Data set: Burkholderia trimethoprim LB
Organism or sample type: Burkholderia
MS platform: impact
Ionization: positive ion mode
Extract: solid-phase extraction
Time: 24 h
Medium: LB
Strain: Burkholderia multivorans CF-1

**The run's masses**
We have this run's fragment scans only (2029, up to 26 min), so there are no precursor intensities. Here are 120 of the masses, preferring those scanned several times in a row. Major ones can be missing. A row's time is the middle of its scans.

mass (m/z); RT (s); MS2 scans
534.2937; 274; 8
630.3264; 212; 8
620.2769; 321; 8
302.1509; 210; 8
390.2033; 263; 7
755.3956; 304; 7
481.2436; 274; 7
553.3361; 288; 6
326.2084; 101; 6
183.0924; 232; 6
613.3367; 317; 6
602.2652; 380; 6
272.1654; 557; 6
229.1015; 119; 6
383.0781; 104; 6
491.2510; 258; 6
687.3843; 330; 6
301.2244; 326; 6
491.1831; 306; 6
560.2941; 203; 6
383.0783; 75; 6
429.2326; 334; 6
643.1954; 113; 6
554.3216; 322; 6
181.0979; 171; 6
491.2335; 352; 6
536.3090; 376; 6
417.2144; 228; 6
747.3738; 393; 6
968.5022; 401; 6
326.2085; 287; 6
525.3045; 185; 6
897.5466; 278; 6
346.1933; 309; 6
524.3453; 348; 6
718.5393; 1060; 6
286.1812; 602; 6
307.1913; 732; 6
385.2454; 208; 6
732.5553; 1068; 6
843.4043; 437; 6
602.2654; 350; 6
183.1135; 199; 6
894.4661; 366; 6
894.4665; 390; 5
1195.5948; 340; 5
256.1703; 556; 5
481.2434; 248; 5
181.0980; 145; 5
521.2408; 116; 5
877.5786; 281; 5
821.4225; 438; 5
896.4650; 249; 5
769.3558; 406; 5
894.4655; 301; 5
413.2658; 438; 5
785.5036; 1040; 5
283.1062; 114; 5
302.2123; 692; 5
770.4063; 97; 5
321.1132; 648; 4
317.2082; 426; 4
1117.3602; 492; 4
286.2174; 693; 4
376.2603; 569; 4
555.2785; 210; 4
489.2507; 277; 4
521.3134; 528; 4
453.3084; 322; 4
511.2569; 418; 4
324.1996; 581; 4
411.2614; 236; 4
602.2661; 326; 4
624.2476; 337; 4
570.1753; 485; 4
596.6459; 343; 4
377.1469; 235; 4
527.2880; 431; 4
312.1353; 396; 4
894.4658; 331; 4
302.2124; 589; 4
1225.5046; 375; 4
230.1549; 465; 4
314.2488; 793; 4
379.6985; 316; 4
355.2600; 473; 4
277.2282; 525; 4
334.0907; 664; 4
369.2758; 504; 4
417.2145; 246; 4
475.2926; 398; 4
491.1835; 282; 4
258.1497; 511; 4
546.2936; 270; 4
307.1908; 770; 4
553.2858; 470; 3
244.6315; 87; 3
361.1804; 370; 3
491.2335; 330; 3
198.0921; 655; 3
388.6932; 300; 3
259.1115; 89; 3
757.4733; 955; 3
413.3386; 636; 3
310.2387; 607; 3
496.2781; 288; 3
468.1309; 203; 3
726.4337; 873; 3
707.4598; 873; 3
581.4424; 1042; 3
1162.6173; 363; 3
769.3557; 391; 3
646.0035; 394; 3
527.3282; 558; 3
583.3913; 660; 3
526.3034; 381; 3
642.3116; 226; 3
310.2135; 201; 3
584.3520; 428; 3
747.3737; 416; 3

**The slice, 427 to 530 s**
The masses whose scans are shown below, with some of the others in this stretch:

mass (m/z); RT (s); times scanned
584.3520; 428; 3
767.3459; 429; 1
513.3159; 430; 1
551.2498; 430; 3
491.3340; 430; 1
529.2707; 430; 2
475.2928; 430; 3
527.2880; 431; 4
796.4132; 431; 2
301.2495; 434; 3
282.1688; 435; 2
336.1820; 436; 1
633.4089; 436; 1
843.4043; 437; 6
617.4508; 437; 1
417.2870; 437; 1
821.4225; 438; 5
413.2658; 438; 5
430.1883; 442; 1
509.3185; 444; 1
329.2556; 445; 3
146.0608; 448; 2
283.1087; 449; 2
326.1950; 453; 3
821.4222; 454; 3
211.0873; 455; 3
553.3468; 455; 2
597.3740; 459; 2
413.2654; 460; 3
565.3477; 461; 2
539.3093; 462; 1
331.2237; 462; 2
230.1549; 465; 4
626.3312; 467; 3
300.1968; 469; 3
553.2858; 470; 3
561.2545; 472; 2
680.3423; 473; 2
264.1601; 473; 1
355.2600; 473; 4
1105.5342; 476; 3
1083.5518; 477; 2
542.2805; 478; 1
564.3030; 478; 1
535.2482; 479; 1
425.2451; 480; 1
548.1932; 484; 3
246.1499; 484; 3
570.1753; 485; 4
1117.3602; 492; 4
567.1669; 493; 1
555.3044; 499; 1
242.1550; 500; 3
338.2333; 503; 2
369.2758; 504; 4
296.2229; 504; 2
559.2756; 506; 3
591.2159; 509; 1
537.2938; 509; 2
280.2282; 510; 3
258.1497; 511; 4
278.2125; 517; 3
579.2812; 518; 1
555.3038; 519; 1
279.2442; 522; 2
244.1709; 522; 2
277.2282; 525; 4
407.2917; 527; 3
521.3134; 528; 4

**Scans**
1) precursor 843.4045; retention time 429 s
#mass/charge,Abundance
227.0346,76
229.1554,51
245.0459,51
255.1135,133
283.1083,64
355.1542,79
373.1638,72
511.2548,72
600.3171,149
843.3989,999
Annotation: Ion C41H56N8NaO10+, likely [M+Na]+ of C41H56N8O10; structure open. Another ion of the same compound would help confirm this. Estimated probability 0.84.
Peak formulas, by exact mass:
- 843.3989 precursor
- 255.1135 C15H15N2O2+
- 229.1554 C11H21N2O3+
- 227.0346 C13H7O4+

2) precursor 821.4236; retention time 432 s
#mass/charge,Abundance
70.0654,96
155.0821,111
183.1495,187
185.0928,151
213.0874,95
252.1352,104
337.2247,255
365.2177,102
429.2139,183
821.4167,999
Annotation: Elutes with scan 1, and together they fit one molecule, C41H56N8O10, as [M+Na]+ there and [M+H]+ here. The ion is then C41H57N8O10+.
Peak formulas, by exact mass:
- 821.4167 precursor
- 365.2177 C17H33O8+
- 337.2247 C17H29N4O3+
- 252.1352 C12H18N3O3+
- 213.0874 C9H13N2O4+
- 185.0928 C8H13N2O3+
- 183.1495 C10H19N2O+
- 155.0821 C7H11N2O2+
- 70.0654 C4H8N+

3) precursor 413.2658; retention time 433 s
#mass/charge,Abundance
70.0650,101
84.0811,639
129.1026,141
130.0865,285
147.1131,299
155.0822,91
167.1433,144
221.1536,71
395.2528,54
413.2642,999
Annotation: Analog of FA 12:1 amide of lysine; mass difference +86.0004, +C3H2O3. 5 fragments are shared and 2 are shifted. That gives C21H36N2O6 ([M+H]+). The scaffold is a hypothesis.
Peak formulas, by exact mass:
- 413.2642 precursor
- 147.1131 C6H15N2O2+
- 130.0865 C6H12NO2+
- 129.1026 C6H13N2O+
- 84.0811 C5H10N+

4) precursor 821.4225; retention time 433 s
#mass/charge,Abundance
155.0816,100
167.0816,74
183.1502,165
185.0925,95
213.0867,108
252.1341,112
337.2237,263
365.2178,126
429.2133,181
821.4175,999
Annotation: Appears at about the same time as scan 1, and together they fit one molecule, C41H56N8O10, as [M+Na]+ there and [M+H]+ here. So this ion is probably C41H57N8O10+.
Peak formulas, by exact mass:
- 821.4175 precursor
- 365.2178 C17H33O8+
- 252.1341 C12H18N3O3+
- 213.0867 C9H13N2O4+
- 185.0925 C8H13N2O3+
- 183.1502 C10H19N2O+
- 167.0816 C8H11N2O2+
- 155.0816 C7H11N2O2+

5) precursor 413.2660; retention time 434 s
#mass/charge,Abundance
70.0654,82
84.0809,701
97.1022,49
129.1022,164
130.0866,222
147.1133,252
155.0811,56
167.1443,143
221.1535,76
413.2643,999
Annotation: Ion C21H37N2O6+, likely [M+H]+ of C21H36N2O6; structure open. Estimated probability 0.98. Likely class: Carboxylic acids and derivatives.
Peak formulas, by exact mass:
- 413.2643 precursor
- 221.1535 C14H21O2+
- 167.1443 C11H19O+
- 155.0811 C7H11N2O2+
- 147.1133 C6H15N2O2+
- 130.0866 C6H12NO2+
- 129.1022 C6H13N2O+
- 97.1022 C7H13+
- 84.0809 C5H10N+
- 70.0654 C4H8N+

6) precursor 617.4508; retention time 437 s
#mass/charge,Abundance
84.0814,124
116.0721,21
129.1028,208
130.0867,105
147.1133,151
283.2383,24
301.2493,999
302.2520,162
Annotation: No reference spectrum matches. Formula: undetermined. Low-mass fragments fit 147.1133 C6H15N2O2+, 130.0867 C6H12NO2+, 129.1028 C6H13N2O+, 84.0814 C5H10N+.

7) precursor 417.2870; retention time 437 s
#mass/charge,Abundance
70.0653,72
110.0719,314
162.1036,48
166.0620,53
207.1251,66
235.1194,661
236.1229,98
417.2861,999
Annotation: Composition C23H37N4O3+; not identified further. Estimated probability 0.95.
Structure candidates for C23H38N4O4 [M+H-H2O]+, most likely first:
- 0.23 CCCCCCCCCCCC(=O)NC(Cc1cnc[nH]1)C(=O)N1CCCC1C(=O)O (in silico)
- 0.77 none of these
Peak formulas, by exact mass:
- 417.2861 precursor
- 235.1194 C11H15N4O2+
- 207.1251 C10H15N4O+
- 166.0620 C7H8N3O2+
- 162.1036 C9H12N3+
- 110.0719 C5H8N3+
- 70.0653 C4H8N+

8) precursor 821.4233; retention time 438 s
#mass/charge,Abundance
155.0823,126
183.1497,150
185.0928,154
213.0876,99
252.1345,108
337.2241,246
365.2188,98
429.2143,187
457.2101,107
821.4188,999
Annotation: Comes out with scan 1, and the two masses fit one molecule, C41H56N8O10, as [M+Na]+ there and [M+H]+ here. That would make the ion C41H57N8O10+.
Peak formulas, by exact mass:
- 821.4188 precursor
- 337.2241 C17H29N4O3+
- 252.1345 C12H18N3O3+
- 213.0876 C9H13N2O4+
- 185.0928 C8H13N2O3+
- 183.1497 C10H19N2O+
- 155.0823 C7H11N2O2+

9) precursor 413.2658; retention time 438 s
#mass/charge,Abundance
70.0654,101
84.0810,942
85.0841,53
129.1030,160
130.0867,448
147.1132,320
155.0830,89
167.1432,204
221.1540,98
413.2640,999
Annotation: Ion C21H37N2O6+, likely [M+H]+ of C21H36N2O6; structure open. Estimated probability 0.98. Likely class: Carboxylic acids and derivatives.
Peak formulas, by exact mass:
- 413.2640 precursor
- 221.1540 C14H21O2+
- 167.1432 C11H19O+
- 147.1132 C6H15N2O2+
- 130.0867 C6H12NO2+
- 129.1030 C6H13N2O+
- 84.0810 C5H10N+
- 70.0654 C4H8N+

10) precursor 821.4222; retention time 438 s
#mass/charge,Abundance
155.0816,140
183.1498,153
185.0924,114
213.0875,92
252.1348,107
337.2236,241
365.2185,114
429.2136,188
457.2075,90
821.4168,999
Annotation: Elutes with scan 1, and the two masses fit one molecule, C41H56N8O10, as [M+Na]+ there and [M+H]+ here. The ion is then C41H57N8O10+.
Peak formulas, by exact mass:
- 821.4168 precursor
- 457.2075 C22H33O10+
- 252.1348 C12H18N3O3+
- 213.0875 C9H13N2O4+
- 185.0924 C8H13N2O3+
- 183.1498 C10H19N2O+
- 155.0816 C7H11N2O2+

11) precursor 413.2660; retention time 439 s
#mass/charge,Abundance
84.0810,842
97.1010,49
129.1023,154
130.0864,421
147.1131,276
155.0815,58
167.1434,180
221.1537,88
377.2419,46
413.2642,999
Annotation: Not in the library, but it fragments like FA 12:1 amide of lysine offset by +86.0004 = +C3H2O3. 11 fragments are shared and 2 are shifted. Likely C21H36N2O6, observed as [M+H]+. Treat the relationship as a lead only.
Peak formulas, by exact mass:
- 413.2642 precursor
- 147.1131 C6H15N2O2+
- 130.0864 C6H12NO2+
- 129.1023 C6H13N2O+
- 97.1010 C7H13+
- 84.0810 C5H10N+

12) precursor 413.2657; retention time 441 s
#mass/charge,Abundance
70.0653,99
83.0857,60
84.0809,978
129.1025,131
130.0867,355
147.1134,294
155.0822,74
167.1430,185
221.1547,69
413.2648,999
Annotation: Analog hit: FA 12:1 amide of lysine | [M+H]+ | delta +86.0004 | +C3H2O3. 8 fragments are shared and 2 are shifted. That gives C21H36N2O6 ([M+H]+). Treat the relationship as a lead only.
Peak formulas, by exact mass:
- 413.2648 precursor
- 147.1134 C6H15N2O2+
- 130.0867 C6H12NO2+
- 129.1025 C6H13N2O+
- 84.0809 C5H10N+
- 83.0857 C6H11+

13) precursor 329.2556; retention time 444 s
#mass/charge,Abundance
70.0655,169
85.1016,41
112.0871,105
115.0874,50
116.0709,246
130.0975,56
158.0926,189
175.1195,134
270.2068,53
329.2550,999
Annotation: Level 2: C10:0 N-Acyl Arginine | C16H32N4O3 | [M+H]+ | CCCCCCCCCC(=O)NC(CCCN=C(N)N)C(=O)O.
Peak formulas, by exact mass:
- 329.2550 precursor
- 270.2068 C15H28NO3+ (*CCCC(NC(=O)CCCCCCCCC)C(=O)O)
- 175.1195 C6H15N4O2+ (*NC(CCCN=C(N)N)C(=O)O)
- 158.0926 C6H12N3O2+ (*C(CCCN=C(N)N)C(=O)O)
- 130.0975 C5H12N3O+
- 116.0709 C5H10NO2+
- 115.0874 C5H11N2O+
- 112.0871 C5H10N3+
- 85.1016 C6H13+ (*CCCCCC)
- 70.0655 C4H8N+

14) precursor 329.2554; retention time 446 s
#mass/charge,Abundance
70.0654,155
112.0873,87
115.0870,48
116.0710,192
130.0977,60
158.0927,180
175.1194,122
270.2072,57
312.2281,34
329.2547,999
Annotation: Putatively C10:0 N-Acyl Arginine (C16H32N4O3, [M+H]+): CCCCCCCCCC(=O)NC(CCCN=C(N)N)C(=O)O No standard was run, so an isomer is possible.
Peak formulas, by exact mass:
- 329.2547 precursor
- 312.2281 C16H30N3O3+
- 270.2072 C15H28NO3+ (*CCCC(NC(=O)CCCCCCCCC)C(=O)O)
- 175.1194 C6H15N4O2+ (*NC(CCCN=C(N)N)C(=O)O)
- 158.0927 C6H12N3O2+ (*C(CCCN=C(N)N)C(=O)O)
- 130.0977 C5H12N3O+
- 116.0710 C5H10NO2+
- 115.0870 C5H11N2O+
- 112.0873 C5H10N3+
- 70.0654 C4H8N+

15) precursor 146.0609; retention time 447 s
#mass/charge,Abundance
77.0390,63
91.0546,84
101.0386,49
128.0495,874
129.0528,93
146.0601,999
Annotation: Composition C9H8NO+; not identified further. Estimated probability 1.00. Likely class: Isoquinolines and derivatives.
Peak formulas, by exact mass:
- 146.0601 precursor
- 128.0495 C9H6N+
- 101.0386 C8H5+
- 91.0546 C7H7+
- 77.0390 C6H5+

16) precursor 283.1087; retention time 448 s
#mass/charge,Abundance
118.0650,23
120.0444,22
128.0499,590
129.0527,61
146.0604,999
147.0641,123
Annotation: Ion C16H15N2O3+, likely [M+H]+ of C16H14N2O3; structure open. Estimated probability 0.87.
Peak formulas, by exact mass:
- 146.0604 C9H8NO+
- 128.0499 C9H6N+

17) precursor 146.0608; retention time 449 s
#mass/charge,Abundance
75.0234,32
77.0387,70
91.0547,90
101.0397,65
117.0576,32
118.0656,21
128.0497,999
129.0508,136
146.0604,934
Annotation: Composition C9H8NO+; not identified further. Estimated probability 1.00. Likely class: Isoquinolines and derivatives.
Peak formulas, by exact mass:
- 146.0604 precursor
- 128.0497 C9H6N+
- 101.0397 C8H5+
- 91.0547 C7H7+
- 77.0387 C6H5+

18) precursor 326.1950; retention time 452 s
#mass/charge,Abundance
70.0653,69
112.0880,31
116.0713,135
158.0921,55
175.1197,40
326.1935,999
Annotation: Ion C15H29NNaO5+, likely [M+Na]+ of C15H29NO5; structure open. Estimated probability 0.93. Likely class: Carboxylic acids and derivatives. Another ion of the same compound would help confirm this.
Peak formulas, by exact mass:
- 326.1935 precursor
- 116.0713 C5H10NO2+
- 70.0653 C4H8N+

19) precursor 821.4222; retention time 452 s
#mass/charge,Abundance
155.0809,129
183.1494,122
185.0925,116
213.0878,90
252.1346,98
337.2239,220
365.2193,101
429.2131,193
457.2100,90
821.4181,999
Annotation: Ion C41H57N8O10+, likely [M+H]+ of C41H56N8O10; structure open. Estimated probability 0.92. Likely class: Carboxylic acids and derivatives.
Peak formulas, by exact mass:
- 821.4181 precursor
- 252.1346 C12H18N3O3+
- 213.0878 C9H13N2O4+
- 185.0925 C8H13N2O3+
- 183.1494 C10H19N2O+

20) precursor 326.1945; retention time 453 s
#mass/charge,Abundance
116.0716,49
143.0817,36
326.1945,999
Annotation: Ion C15H29NNaO5+, likely [M+Na]+ of C15H29NO5; structure open. Estimated probability 0.93. Likely class: Carboxylic acids and derivatives. Another ion of the same compound would help confirm this.
Peak formulas, by exact mass:
- 326.1945 precursor
- 116.0716 C5H10NO2+

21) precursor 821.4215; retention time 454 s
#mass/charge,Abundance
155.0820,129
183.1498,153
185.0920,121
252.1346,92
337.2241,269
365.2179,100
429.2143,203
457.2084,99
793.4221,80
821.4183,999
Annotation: Ion C41H57N8O10+, likely [M+H]+ of C41H56N8O10; structure open. Estimated probability 0.92. Likely class: Carboxylic acids and derivatives.
Peak formulas, by exact mass:
- 821.4183 precursor
- 365.2179 C17H33O8+
- 337.2241 C17H29N4O3+
- 252.1346 C12H18N3O3+
- 185.0920 C8H13N2O3+
- 183.1498 C10H19N2O+
- 155.0820 C7H11N2O2+

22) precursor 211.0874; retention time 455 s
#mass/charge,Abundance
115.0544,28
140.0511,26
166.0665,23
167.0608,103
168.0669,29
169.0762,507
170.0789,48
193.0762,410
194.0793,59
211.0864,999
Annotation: 1-acetyl beta carboline, C13H10N2O, [M+H]+, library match (level 2). SMILES CC(=O)c1nccc2c1[nH]c1ccccc12. Belongs to Harmala alkaloids.
Peak formulas, by exact mass:
- 211.0864 precursor
- 193.0762 C13H9N2+
- 169.0762 C11H9N2+
- 167.0608 C11H7N2+

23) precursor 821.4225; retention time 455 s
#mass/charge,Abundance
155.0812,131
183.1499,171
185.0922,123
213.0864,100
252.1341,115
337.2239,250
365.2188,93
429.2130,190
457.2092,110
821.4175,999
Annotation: Ion C41H57N8O10+, likely [M+H]+ of C41H56N8O10; structure open. Estimated probability 0.92. Likely class: Carboxylic acids and derivatives.
Peak formulas, by exact mass:
- 821.4175 precursor
- 252.1341 C12H18N3O3+
- 213.0864 C7H11N5O3+•
- 185.0922 C8H13N2O3+
- 183.1499 C10H19N2O+
- 155.0812 C7H11N2O2+

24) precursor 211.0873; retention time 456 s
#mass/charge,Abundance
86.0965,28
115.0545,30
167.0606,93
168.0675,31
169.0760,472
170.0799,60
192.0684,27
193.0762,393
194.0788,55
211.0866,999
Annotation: Putatively 1-acetyl beta carboline (C13H10N2O, [M+H]+): c12[nH]c3ccccc3c1ccnc2C(C)=O Stereochemistry is not determined. (Alkaloids and derivatives > Harmala alkaloids).
Peak formulas, by exact mass:
- 211.0866 precursor
- 193.0762 C13H9N2+
- 169.0760 C11H9N2+
- 167.0606 C11H7N2+

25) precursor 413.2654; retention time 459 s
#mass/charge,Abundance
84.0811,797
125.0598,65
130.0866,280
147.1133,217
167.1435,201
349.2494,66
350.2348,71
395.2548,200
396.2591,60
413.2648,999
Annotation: Ion C21H37N2O6+, likely [M+H]+ of C21H36N2O6; structure open. Estimated probability 0.98. Likely class: Carboxylic acids and derivatives.
Peak formulas, by exact mass:
- 413.2648 precursor
- 395.2548 C21H35N2O5+
- 349.2494 C20H33N2O3+
- 167.1435 C11H19O+
- 147.1133 C6H15N2O2+
- 130.0866 C6H12NO2+
- 125.0598 C7H9O2+
- 84.0811 C5H10N+

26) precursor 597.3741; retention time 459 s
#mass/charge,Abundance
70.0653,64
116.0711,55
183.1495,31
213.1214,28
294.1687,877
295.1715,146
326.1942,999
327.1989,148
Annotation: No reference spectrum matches. Formula: undetermined. Low-mass fragments fit 116.0711 C5H10NO2+, 70.0653 C4H8N+.

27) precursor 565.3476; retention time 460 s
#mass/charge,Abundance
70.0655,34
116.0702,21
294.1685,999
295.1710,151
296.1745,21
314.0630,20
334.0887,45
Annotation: Composition C28H50N2NaO8+; not identified further. Another ion of the same compound would help confirm this. Estimated probability 0.92.
Peak formulas, by exact mass:
- 294.1685 C14H25NNaO4+

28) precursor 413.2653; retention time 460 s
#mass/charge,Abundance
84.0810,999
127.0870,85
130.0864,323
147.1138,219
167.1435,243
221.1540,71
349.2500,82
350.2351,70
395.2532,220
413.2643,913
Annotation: Ion C21H37N2O6+, likely [M+H]+ of C21H36N2O6; structure open. Estimated probability 0.98. Likely class: Carboxylic acids and derivatives.
Peak formulas, by exact mass:
- 413.2643 precursor
- 349.2500 C20H33N2O3+
- 221.1540 C14H21O2+
- 167.1435 C11H19O+
- 147.1138 C6H15N2O2+
- 130.0864 C6H12NO2+
- 127.0870 C6H11N2O+
- 84.0810 C5H10N+

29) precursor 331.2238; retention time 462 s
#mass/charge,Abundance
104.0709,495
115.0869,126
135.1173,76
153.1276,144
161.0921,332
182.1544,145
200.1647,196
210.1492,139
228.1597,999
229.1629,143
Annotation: Tentative composition C16H31N2O5+. Estimated probability 0.69.
Structure candidates for C16H30N2O5 [M+H]+, most likely first:
- 0.12 CCCCCCCC(O)CC(=O)NCC(=O)NC(CC)C(=O)O (in silico)
- 0.88 none of these
Peak formulas, by exact mass:
- 228.1597 C12H22NO3+
- 210.1492 C12H20NO2+
- 200.1647 C11H22NO2+
- 182.1544 C11H20NO+
- 161.0921 C6H13N2O3+
- 153.1276 C10H17O+
- 135.1173 C10H15+
- 115.0869 C5H11N2O+
- 104.0709 C4H10NO2+

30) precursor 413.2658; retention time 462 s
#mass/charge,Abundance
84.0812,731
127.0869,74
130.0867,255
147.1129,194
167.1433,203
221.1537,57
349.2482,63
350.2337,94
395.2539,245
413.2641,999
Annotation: Ion C21H37N2O6+, likely [M+H]+ of C21H36N2O6; structure open. Estimated probability 0.98. Likely class: Carboxylic acids and derivatives.
Peak formulas, by exact mass:
- 413.2641 precursor
- 395.2539 C21H35N2O5+
- 350.2337 C20H32NO4+
- 221.1537 C14H21O2+
- 167.1433 C11H19O+
- 147.1129 C6H15N2O2+
- 130.0867 C6H12NO2+
- 127.0869 C6H11N2O+
- 84.0812 C5H10N+

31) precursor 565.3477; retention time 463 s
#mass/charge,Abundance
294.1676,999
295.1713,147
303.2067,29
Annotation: Composition C28H50N2NaO8+; not identified further. Another ion of the same compound would help confirm this. Estimated probability 0.93.
Peak formulas, by exact mass:
- 294.1676 C14H25NNaO4+

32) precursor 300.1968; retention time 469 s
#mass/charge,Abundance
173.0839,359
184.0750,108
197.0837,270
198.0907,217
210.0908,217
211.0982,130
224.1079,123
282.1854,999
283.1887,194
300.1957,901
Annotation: Tentative composition C19H26NO2+. This spectrum alone may not be enough to confirm it. Estimated probability 0.76.
Structure candidates for C19H25NO2 [M+H]+, most likely first:
- 0.24 2-[(E)-1-hydroxynon-2-enyl]-3-methyl-1H-quinolin-4-one, CCCCCCC=CC(O)c1[nH]c2ccccc2c(=O)c1C
- 0.76 none of these
Peak formulas, by exact mass:
- 300.1957 precursor
- 282.1854 C19H24NO+
- 197.0837 C13H11NO+•
- 173.0839 C11H11NO+•

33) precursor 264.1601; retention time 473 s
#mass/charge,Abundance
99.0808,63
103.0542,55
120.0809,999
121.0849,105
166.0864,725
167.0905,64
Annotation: [M+H]+ of Phe-C6:0 (C15H21NO3); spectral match. CCCCCC(=O)NC(Cc1ccccc1)C(=O)O.
Peak formulas, by exact mass:
- 166.0864 C9H12NO2+ (*NC(Cc1ccccc1)C(=O)O)
- 120.0809 C8H10N+ phenylalanine immonium
- 103.0542 C8H7+
- 99.0808 C6H11O+ (*C(=O)CCCCC)

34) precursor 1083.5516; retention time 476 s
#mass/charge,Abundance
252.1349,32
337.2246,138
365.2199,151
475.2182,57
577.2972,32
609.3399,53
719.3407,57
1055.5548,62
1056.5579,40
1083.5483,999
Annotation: Tentative composition C55H75N10O13+. Estimated probability 0.51.
Peak formulas, by exact mass:
- 1083.5483 precursor
- 337.2246 C17H29N4O3+
- 252.1349 C12H18N3O3+

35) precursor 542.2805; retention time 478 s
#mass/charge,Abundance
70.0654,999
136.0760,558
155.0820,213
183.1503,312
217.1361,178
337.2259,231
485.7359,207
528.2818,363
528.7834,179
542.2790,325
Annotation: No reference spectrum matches. Formula: undetermined. Low-mass fragments fit 155.0820 C7H11N2O2+, 136.0760 C8H10NO+, 70.0654 C4H8N+. Often a marker: 136.0760 (tyrosine immonium), 70.0654 (proline immonium); isomers are possible.

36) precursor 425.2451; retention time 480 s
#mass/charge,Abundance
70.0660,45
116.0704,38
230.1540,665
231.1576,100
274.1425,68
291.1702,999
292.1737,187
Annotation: Tentative composition C25H33N2O4+. Estimated probability 0.60.
Peak formulas, by exact mass:
- 291.1702 C16H23N2O3+
- 230.1540 C15H20NO+
- 70.0660 C4H8N+

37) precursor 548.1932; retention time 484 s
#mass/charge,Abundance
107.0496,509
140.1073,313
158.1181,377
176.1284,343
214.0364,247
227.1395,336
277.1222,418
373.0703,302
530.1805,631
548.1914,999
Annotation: Ion C23H38N3O6S3+, likely [M+H]+ of C23H37N3O6S3; structure open. Estimated probability 0.98. Likely class: Peptidomimetics.
Peak formulas, by exact mass:
- 548.1914 precursor
- 227.1395 C11H19N2O3+
- 214.0364 C9H12NOS2+
- 176.1284 C8H18NO3+
- 158.1181 C8H16NO2+
- 140.1073 C8H14NO+
- 107.0496 C7H7O+

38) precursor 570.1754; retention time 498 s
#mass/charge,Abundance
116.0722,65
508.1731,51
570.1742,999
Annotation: This mass peaks at the same time as that of scan 37, and together they fit one molecule, C23H37N3O6S3, as [M+H]+ there and [M+Na]+ here. That would make the ion C23H37N3NaO6S3+.

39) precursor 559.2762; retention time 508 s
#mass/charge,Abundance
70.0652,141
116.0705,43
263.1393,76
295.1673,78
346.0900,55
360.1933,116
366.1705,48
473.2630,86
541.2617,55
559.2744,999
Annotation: Tentative composition C23H39N6O10+. This spectrum alone may not be enough to confirm it. Estimated probability 0.60.
Peak formulas, by exact mass:
- 559.2744 precursor
- 541.2617 C23H37N6O9+
- 473.2630 C21H37N4O8+
- 360.1933 C19H26N3O4+
- 295.1673 C16H19N6+
- 263.1393 C14H19N2O3+
- 116.0705 C5H10NO2+
- 70.0652 C4H8N+

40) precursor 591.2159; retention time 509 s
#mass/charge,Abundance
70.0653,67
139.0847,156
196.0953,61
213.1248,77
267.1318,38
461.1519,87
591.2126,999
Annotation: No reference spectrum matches. Ranked ion formulas (unconfirmed): C30H36N2NaO7S+, score 0.10. Low-mass fragments fit 70.0653 C4H8N+. Often a marker: 70.0653 (proline immonium); isomers are possible.

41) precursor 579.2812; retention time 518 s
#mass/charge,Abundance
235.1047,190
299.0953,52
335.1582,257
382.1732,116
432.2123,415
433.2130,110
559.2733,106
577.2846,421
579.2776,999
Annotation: Ion C29H40N4NaO7+, likely [M+Na]+ of C29H40N4O7; structure open. Another ion of the same compound would help confirm this. Estimated probability 0.74.
Peak formulas, by exact mass:
- 579.2776 precursor
- 432.2123 C20H31N3NaO6+
- 335.1582 C15H24N2NaO5+
- 299.0953 C20H13NO2+•
- 235.1047 C7H15N4O5+

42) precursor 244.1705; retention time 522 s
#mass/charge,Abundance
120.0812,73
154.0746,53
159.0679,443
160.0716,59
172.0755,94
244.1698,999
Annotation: [M+H]+ of C16H21NO; best candidate, uncertain: HHQ, CCCCCCCc1cc(=O)c2ccccc2[nH]1. Estimated probability 0.67. Likely class: Quinolines and derivatives.
Structure candidates for C16H21NO [M+H]+, most likely first:
- 0.67 HHQ, CCCCCCCc1cc(=O)c2ccccc2[nH]1
- 0.24 2-(5-methylhexyl)-1H-quinolin-4-one, CC(C)CCCCc1cc(=O)c2ccccc2[nH]1
- 0.09 none of these
Peak formulas, by exact mass:
- 244.1698 precursor
- 172.0755 C11H10NO+
- 159.0679 C10H9NO+•
- 120.0812 C8H10N+

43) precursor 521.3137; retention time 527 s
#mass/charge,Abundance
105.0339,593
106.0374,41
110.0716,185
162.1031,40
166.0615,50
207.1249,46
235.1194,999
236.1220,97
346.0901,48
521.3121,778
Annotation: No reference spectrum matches. Ranked ion formulas (unconfirmed): C30H41N4O4+, score 0.13. Low-mass fragments fit 110.0716 C5H8N3+. Often a marker: 110.0716 (histidine immonium); isomers are possible.

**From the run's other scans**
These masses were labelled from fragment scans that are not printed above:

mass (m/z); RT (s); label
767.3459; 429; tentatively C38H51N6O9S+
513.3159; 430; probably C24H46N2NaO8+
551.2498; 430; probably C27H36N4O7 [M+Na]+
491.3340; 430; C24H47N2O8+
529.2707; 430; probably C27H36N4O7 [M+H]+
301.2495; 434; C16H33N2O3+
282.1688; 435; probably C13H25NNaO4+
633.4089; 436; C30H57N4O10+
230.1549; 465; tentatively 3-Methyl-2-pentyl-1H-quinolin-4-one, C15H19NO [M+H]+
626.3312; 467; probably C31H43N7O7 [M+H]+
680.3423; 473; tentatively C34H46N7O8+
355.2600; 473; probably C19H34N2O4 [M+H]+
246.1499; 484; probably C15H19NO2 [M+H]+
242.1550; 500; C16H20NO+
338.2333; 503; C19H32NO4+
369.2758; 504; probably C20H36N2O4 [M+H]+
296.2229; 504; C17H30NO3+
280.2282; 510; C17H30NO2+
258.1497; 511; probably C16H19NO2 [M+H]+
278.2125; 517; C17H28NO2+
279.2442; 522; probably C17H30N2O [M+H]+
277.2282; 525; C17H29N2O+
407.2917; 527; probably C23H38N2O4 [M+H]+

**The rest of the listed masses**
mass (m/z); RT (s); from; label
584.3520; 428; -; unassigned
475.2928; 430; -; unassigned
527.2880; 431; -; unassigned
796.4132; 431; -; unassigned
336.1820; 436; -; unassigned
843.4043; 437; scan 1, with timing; probably [M+Na]+ of the molecule that gives 821.4225 (C41H56N8O10)
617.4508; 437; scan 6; unassigned
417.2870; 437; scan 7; C23H37N4O3+
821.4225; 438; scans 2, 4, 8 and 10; probably C41H56N8O10 [M+H]+
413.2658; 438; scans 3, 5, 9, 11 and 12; probably C21H36N2O6 [M+H]+
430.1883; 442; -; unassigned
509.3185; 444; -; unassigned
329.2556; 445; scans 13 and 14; putatively C10:0 N-Acyl Arginine, C16H32N4O3 [M+H]+
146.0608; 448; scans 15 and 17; C9H8NO+
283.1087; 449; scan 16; probably C16H14N2O3 [M+H]+
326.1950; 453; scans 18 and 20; probably C15H29NO5 [M+Na]+
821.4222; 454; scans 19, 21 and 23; probably C41H56N8O10 [M+H]+
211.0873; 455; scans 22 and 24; putatively 1-acetyl beta carboline, C13H10N2O [M+H]+
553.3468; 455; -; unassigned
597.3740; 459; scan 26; unassigned
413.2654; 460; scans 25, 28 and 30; probably C21H36N2O6 [M+H]+
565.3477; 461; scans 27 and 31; probably C28H50N2NaO8+
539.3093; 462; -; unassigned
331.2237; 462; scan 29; tentatively C16H31N2O5+
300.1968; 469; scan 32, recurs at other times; tentatively C19H26NO2+ (perhaps background, or a peak's tail)
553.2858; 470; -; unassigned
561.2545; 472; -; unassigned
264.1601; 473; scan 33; putatively Phe-C6:0, C15H21NO3 [M+H]+
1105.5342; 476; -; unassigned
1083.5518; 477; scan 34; tentatively C55H75N10O13+
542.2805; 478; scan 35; unassigned
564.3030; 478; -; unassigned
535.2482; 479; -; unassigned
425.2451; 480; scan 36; tentatively C25H33N2O4+
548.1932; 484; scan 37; probably C23H37N3O6S3 [M+H]+
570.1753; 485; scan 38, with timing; probably [M+Na]+ of the molecule that gives 548.1932 (C23H37N3O6S3)
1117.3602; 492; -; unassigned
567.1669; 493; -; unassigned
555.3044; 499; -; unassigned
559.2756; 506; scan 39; tentatively C23H39N6O10+
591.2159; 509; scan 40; unassigned
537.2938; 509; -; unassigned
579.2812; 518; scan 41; probably C29H40N4O7 [M+Na]+
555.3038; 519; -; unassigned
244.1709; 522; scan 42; tentatively HHQ, C16H21NO [M+H]+
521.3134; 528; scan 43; unassigned

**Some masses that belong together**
- At 438 s, 2 masses probably come from one molecule, C41H56N8O10: 821.4225 [M+H]+ and 843.4043 [M+Na]+.
- At 484 s, 2 masses probably come from one molecule, C23H37N3O6S3: 548.1932 [M+H]+ and 570.1753 [M+Na]+.